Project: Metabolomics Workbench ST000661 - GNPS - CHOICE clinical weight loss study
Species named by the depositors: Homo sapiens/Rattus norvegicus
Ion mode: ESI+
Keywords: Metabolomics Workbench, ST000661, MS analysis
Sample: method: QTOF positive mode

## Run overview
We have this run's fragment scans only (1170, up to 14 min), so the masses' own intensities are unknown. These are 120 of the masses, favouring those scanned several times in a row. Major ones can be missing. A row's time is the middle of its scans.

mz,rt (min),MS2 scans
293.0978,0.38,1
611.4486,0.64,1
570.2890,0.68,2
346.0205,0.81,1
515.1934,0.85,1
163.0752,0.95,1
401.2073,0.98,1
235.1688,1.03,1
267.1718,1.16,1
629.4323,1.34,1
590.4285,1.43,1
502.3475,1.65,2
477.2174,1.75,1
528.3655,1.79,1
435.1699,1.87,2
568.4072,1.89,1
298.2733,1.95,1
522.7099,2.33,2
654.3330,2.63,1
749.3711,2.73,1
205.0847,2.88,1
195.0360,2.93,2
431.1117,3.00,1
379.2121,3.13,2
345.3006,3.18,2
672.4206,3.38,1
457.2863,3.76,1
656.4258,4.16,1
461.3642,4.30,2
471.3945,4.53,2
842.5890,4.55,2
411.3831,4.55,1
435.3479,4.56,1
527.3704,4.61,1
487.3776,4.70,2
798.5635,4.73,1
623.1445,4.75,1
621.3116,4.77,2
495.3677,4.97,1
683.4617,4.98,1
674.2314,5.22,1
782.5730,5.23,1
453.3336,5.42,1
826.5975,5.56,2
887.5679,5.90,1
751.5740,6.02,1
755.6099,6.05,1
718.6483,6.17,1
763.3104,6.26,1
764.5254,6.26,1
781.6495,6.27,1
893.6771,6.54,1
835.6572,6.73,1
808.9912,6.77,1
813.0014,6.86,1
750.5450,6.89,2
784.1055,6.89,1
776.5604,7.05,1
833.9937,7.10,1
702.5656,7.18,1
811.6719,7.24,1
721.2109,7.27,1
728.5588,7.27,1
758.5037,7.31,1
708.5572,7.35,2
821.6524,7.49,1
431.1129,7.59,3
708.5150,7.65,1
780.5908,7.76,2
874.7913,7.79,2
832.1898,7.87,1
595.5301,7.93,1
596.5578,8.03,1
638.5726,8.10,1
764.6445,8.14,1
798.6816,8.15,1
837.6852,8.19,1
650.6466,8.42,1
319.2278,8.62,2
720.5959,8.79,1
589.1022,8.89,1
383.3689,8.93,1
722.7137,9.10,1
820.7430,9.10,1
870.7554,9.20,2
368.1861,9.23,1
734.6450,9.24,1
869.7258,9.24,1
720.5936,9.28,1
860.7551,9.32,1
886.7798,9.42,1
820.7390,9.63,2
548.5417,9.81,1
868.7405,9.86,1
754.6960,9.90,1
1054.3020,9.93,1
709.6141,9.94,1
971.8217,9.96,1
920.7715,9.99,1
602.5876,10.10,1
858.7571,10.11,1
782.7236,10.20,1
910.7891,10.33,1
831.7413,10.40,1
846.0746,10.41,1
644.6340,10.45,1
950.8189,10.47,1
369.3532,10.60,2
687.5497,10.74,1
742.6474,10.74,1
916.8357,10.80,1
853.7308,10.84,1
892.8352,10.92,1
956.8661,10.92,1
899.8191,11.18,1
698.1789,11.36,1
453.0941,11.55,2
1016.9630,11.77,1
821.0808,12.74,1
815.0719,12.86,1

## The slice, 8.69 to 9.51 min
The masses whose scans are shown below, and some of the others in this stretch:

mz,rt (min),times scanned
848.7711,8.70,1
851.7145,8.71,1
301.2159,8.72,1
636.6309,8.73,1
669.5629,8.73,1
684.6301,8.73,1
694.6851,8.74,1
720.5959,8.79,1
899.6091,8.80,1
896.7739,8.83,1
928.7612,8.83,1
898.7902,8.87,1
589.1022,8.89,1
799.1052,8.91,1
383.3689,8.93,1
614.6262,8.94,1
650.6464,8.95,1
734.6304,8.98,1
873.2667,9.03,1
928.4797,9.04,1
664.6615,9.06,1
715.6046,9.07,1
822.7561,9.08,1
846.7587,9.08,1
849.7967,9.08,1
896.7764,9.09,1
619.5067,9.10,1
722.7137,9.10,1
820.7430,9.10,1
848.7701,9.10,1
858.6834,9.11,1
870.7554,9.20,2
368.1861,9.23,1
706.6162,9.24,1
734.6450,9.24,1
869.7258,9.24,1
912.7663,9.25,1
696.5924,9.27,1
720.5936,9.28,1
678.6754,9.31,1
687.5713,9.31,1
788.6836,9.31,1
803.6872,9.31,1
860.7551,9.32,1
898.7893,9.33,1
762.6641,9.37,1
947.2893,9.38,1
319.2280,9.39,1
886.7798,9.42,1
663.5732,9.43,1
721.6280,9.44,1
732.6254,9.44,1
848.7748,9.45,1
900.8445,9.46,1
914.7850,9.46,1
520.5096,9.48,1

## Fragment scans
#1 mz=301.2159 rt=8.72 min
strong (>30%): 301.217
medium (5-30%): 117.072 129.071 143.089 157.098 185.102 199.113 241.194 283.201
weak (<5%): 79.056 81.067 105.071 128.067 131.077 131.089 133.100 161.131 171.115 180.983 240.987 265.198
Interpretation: Neutral losses: C2H4O2 to 241.194. Assigned product ions: 241.194 C18H25+, 199.113 C14H15O+, 129.071 C10H9+, 105.071 C8H9+. Tentative composition C20H29O2+.

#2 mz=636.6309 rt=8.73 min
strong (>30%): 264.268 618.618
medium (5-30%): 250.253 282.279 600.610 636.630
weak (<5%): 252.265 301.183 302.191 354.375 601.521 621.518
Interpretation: Peaks explained: 618.618 C41H80NO2+, 600.610 C41H78NO+, 282.279 C18H36NO+, 264.268 C18H34N+, 250.253 C17H32N+. Lipid: Cer 18:1;O2/23:0 (C41H81NO3, [M+H]+). Double-bond positions are not determined.

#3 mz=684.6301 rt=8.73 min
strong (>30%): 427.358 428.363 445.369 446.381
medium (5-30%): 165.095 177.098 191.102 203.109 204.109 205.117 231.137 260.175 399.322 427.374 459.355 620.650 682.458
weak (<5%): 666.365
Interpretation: [M+Na]+ of Cer 43:2;O2, C43H83NO3. Another ion of the same compound would help confirm this. Estimated probability 0.91.

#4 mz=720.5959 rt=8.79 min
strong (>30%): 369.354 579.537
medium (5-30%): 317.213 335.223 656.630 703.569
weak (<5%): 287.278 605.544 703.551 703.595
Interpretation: Fragment formulas: 579.537 C37H71O4+, 369.354 C27H45+. [M+NH4]+ of C47H74O4; best candidate, uncertain: CCCCCC(O)C=CC1C(=O)C=CC1CC=CCCCC(=O)OC1CCC2(C)C(=CCC3C2CCC2(C)C(C(C)CCCC(C)C)CCC32)C1. Estimated probability 0.60.
Ranked candidates for C47H74O4 [M+NH4]+: CCCCCC(O)C=CC1C(=O)C=CC1CC=CCCCC(=O)OC1CCC2(C)C(=CCC3C2CCC2(C)C(C(C)CCCC(C)C)CCC32)C1: 60%; other: 40%

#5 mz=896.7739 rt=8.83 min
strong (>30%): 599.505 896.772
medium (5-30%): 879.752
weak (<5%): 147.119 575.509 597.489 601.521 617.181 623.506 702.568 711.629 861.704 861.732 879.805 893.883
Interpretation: Fragments: 879.752 C57H99O6+, 623.506 C41H67O4+, 601.521 C39H69O4+, 599.505 C39H67O4+, 597.489 C39H65O4+. triacylglycerol; TG 54:6; C57H98O6; [M+NH4]+.

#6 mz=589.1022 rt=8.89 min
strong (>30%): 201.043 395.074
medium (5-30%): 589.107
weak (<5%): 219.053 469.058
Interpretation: Ranked ion formulas (unconfirmed): C14H31NaO21P+, score 0.15. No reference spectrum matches.

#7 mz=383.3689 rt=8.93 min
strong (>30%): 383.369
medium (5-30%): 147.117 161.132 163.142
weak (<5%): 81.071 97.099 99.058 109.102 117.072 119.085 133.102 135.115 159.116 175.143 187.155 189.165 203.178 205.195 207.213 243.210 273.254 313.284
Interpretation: Fragments: 161.132 C12H17+, 147.117 C11H15+, 109.102 C8H13+, 81.071 C6H9+. Tentative composition C28H47+. Estimated probability 0.54.

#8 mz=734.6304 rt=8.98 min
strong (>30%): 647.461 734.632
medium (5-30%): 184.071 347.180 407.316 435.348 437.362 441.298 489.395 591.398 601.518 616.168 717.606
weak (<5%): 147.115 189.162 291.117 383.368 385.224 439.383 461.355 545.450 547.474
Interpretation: Peaks explained: 437.362 C27H49O4+, 435.348 C27H47O4+. [M+NH4]+ of TG 42:3, C45H80O6 (rule-based lipid annotation).

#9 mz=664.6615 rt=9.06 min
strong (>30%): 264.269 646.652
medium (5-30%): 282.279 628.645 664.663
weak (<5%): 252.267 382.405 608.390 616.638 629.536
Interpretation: Lipid: Cer 18:1;O2/25:0 (C43H85NO3, [M+H]+).

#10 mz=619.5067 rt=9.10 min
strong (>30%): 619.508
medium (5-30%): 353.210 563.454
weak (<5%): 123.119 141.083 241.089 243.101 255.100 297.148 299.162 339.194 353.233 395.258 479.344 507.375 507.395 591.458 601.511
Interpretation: Ranked ion formulas (unconfirmed): C37H67N2O5+, score 0.16. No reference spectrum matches.

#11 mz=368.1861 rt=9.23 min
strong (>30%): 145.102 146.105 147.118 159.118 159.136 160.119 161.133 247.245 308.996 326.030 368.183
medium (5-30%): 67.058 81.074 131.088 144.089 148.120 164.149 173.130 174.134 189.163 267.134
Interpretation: Assigned product ions: 159.118 C12H15+, 145.102 C11H13+. Tentative composition C22H26NO4+.

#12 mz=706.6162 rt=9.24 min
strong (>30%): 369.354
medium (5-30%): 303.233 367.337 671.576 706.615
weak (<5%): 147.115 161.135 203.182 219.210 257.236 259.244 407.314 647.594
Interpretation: Assigned ions: 671.576 C47H75O2+, 369.354 C27H45+, 367.337 C27H43+, 303.233 C20H31O2+. [M+NH4]+ of CE 20:4;O, C47H76O3. Estimated probability 0.98.

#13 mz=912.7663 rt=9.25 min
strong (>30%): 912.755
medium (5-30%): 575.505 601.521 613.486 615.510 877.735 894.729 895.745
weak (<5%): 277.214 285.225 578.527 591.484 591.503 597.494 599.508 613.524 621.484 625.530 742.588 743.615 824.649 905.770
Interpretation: Fragment formulas: 895.745 C57H99O7+, 877.735 C57H97O6+, 613.486 C39H65O5+, 575.505 C37H67O4+. Ion formula C57H102NO7+; adduct and structure open. Estimated probability 0.98.

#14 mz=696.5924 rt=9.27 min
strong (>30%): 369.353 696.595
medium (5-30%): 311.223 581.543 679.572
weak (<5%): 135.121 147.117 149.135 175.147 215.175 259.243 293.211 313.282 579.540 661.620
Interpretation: Peaks explained: 369.353 C27H45+, 311.223 C18H31O4+. Ion formula C45H78NO4+; adduct and structure open. Estimated probability 0.99.

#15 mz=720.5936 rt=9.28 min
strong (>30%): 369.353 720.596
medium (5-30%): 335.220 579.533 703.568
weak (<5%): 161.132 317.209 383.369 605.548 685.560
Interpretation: Peaks explained: 703.568 C47H75O4+, 579.533 C37H71O4+, 369.353 C27H45+. [M+NH4]+ of C47H74O4; best candidate, uncertain: CCCCCC(O)C=CC1C(=O)C=CC1CC=CCCCC(=O)OC1CCC2(C)C(=CCC3C2CCC2(C)C(C(C)CCCC(C)C)CCC32)C1. Estimated probability 0.61. Class: Steroids and steroid derivatives.
Ranked candidates for C47H74O4 [M+NH4]+: CCCCCC(O)C=CC1C(=O)C=CC1CC=CCCCC(=O)OC1CCC2(C)C(=CCC3C2CCC2(C)C(C(C)CCCC(C)C)CCC32)C1: 61%; other: 39%

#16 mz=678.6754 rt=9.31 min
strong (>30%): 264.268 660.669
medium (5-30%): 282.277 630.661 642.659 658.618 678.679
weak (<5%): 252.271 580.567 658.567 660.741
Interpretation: Fragments: 660.669 C44H86NO2+, 642.659 C44H84NO+, 264.268 C18H34N+. Fragments are those of a ceramide. Mass fits Cer 18:1;O2/26:0, C44H87NO3, as [M+H]+.

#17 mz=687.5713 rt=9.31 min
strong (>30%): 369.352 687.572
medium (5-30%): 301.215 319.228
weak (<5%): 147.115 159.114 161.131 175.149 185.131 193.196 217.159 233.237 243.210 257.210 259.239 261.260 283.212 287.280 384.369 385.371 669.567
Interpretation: Likely the lipid CE 18:2;O (C45H76O3, [M+Na]+). Another ion of the same compound would help confirm this. Estimated probability 0.78.

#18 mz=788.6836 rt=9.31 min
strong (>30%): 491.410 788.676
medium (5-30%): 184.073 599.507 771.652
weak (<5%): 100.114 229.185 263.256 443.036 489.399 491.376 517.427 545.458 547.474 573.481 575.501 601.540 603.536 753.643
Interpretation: Assigned ions: 771.652 C49H87O6+, 603.536 C39H71O4+, 599.507 C39H67O4+, 491.410 C31H55O4+. Likely formula C49H86O6 ([M+NH4]+, ion C49H90NO6+). Estimated probability 0.96.

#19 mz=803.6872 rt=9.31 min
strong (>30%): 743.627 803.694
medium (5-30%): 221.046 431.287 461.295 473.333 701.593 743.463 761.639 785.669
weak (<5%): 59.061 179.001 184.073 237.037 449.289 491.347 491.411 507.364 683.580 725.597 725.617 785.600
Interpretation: Neutral losses: C3H6 to 761.639. Tentative composition C49H91N2O6+. Another ion of the same compound would help confirm this. Estimated probability 0.63.

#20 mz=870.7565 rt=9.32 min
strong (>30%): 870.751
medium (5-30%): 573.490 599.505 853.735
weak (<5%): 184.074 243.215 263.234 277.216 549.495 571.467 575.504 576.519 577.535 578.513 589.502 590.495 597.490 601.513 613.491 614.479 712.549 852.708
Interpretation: Assigned product ions: 853.735 C55H97O6+, 614.479 C38H64NO5+, 599.505 C39H67O4+, 597.490 C39H65O4+, 575.504 C37H67O4+, 573.490 C37H65O4+. Ion formula C55H100NO6+; adduct and structure open. Estimated probability 1.00.

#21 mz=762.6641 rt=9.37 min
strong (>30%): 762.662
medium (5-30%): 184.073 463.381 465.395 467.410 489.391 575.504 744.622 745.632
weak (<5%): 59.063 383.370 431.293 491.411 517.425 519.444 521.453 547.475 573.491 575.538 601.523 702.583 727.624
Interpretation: Fragment formulas: 745.632 C47H85O6+, 575.504 C37H67O4+, 489.391 C31H53O4+, 467.410 C29H55O4+, 465.395 C29H53O4+, 463.381 C29H51O4+. Lipid: TG 44:3 (C47H84O6, [M+NH4]+). Only the total of carbons and double bonds is known.

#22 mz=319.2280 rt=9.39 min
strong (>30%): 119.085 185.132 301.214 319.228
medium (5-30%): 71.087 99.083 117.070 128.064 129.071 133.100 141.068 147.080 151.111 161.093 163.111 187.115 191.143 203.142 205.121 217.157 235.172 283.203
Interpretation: Assigned product ions: 301.214 C20H29O2+, 185.132 C14H17+, 119.085 C9H11+. Ion formula C20H31O3+; adduct and structure open. Estimated probability 0.99.

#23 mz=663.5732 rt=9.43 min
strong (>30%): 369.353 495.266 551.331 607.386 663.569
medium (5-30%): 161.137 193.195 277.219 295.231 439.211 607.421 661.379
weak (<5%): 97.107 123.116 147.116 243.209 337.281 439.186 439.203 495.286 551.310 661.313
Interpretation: Assigned ions: 369.353 C27H45+, 277.219 C18H29O2+, 193.195 C14H25+. Likely formula C45H74O3 ([M+H]+, ion C45H75O3+).

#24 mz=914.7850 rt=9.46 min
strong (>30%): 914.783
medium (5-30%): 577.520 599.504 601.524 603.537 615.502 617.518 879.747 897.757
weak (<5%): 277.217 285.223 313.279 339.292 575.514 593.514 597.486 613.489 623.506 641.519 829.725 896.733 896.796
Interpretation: Neutral losses: NH3 to 897.757, H2O + NH3 to 879.747. Peaks explained: 897.757 C57H101O7+, 879.747 C57H99O6+. Tentative composition C57H104NO7+.

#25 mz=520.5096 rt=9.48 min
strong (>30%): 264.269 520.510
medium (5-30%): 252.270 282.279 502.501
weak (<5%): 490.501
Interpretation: Assigned ions: 282.279 C18H36NO+, 264.269 C18H34N+. Ion formula C34H66NO2+; adduct and structure open. Estimated probability 1.00.

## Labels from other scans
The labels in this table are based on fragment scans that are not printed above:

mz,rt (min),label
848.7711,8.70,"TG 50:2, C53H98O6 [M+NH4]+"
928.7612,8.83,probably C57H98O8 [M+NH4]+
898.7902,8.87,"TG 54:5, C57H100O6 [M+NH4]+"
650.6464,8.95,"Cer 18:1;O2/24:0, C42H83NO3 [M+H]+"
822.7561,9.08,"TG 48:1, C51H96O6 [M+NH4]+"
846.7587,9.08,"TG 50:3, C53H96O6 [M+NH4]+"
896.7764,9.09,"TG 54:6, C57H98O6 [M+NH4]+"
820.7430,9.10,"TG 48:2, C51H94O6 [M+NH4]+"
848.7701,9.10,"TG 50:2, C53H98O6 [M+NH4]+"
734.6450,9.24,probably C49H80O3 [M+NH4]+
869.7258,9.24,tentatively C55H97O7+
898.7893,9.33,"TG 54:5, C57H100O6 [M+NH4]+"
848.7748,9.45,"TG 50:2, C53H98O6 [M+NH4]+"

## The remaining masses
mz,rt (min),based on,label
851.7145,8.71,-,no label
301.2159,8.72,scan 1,tentatively C20H29O2+
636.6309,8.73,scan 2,"Cer 18:1;O2/23:0, C41H81NO3 [M+H]+"
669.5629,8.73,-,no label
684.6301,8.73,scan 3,"likely Cer 43:2;O2, C43H83NO3 [M+Na]+"
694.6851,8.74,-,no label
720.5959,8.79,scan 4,"tentatively CCCCCC(O)C=CC1C(=O)C=CC1CC=CCCCC(=O)OC1CCC2(C)C(=CCC3C2CCC2(C)C(C(C)CCCC(C)C)CCC32)C1, C47H74O4 [M+NH4]+"
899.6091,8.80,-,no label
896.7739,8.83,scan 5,"TG 54:6, C57H98O6 [M+NH4]+"
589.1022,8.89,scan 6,no label
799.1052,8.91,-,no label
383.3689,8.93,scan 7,tentatively C28H47+
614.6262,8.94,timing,probably [M+H-2H2O]+ of the molecule that gives 650.6464 (Cer 18:1;O2/24:0)
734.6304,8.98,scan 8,"TG 42:3, C45H80O6 [M+NH4]+"
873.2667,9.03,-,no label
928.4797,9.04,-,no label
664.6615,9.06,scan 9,"Cer 18:1;O2/25:0, C43H85NO3 [M+H]+"
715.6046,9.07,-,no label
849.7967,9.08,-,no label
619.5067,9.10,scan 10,no label
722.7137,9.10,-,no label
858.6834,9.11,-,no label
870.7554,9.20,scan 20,C55H100NO6+
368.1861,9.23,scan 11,tentatively C22H26NO4+
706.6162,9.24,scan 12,"CE 20:4;O, C47H76O3 [M+NH4]+"
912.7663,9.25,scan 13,C57H102NO7+
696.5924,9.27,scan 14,C45H78NO4+
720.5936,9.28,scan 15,"tentatively CCCCCC(O)C=CC1C(=O)C=CC1CC=CCCCC(=O)OC1CCC2(C)C(=CCC3C2CCC2(C)C(C(C)CCCC(C)C)CCC32)C1, C47H74O4 [M+NH4]+"
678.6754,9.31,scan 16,"Cer 18:1;O2/26:0, C44H87NO3 [M+H]+"
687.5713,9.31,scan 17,"likely CE 18:2;O, C45H76O3 [M+Na]+"
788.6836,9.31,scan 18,probably C49H86O6 [M+NH4]+
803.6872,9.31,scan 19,tentatively C49H91N2O6+
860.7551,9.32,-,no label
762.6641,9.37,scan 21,"TG 44:3, C47H84O6 [M+NH4]+"
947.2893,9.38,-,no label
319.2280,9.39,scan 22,C20H31O3+
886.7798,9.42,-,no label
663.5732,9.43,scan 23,probably C45H74O3 [M+H]+
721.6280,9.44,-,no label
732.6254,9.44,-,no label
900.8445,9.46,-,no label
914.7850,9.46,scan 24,tentatively C57H104NO7+
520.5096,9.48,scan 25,C34H66NO2+

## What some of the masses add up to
- At 8.95 min, 2 masses probably come from one molecule, Cer 18:1;O2/24:0 (C42H83NO3): 650.6464 [M+H]+ and 614.6262 [M+H-2H2O]+.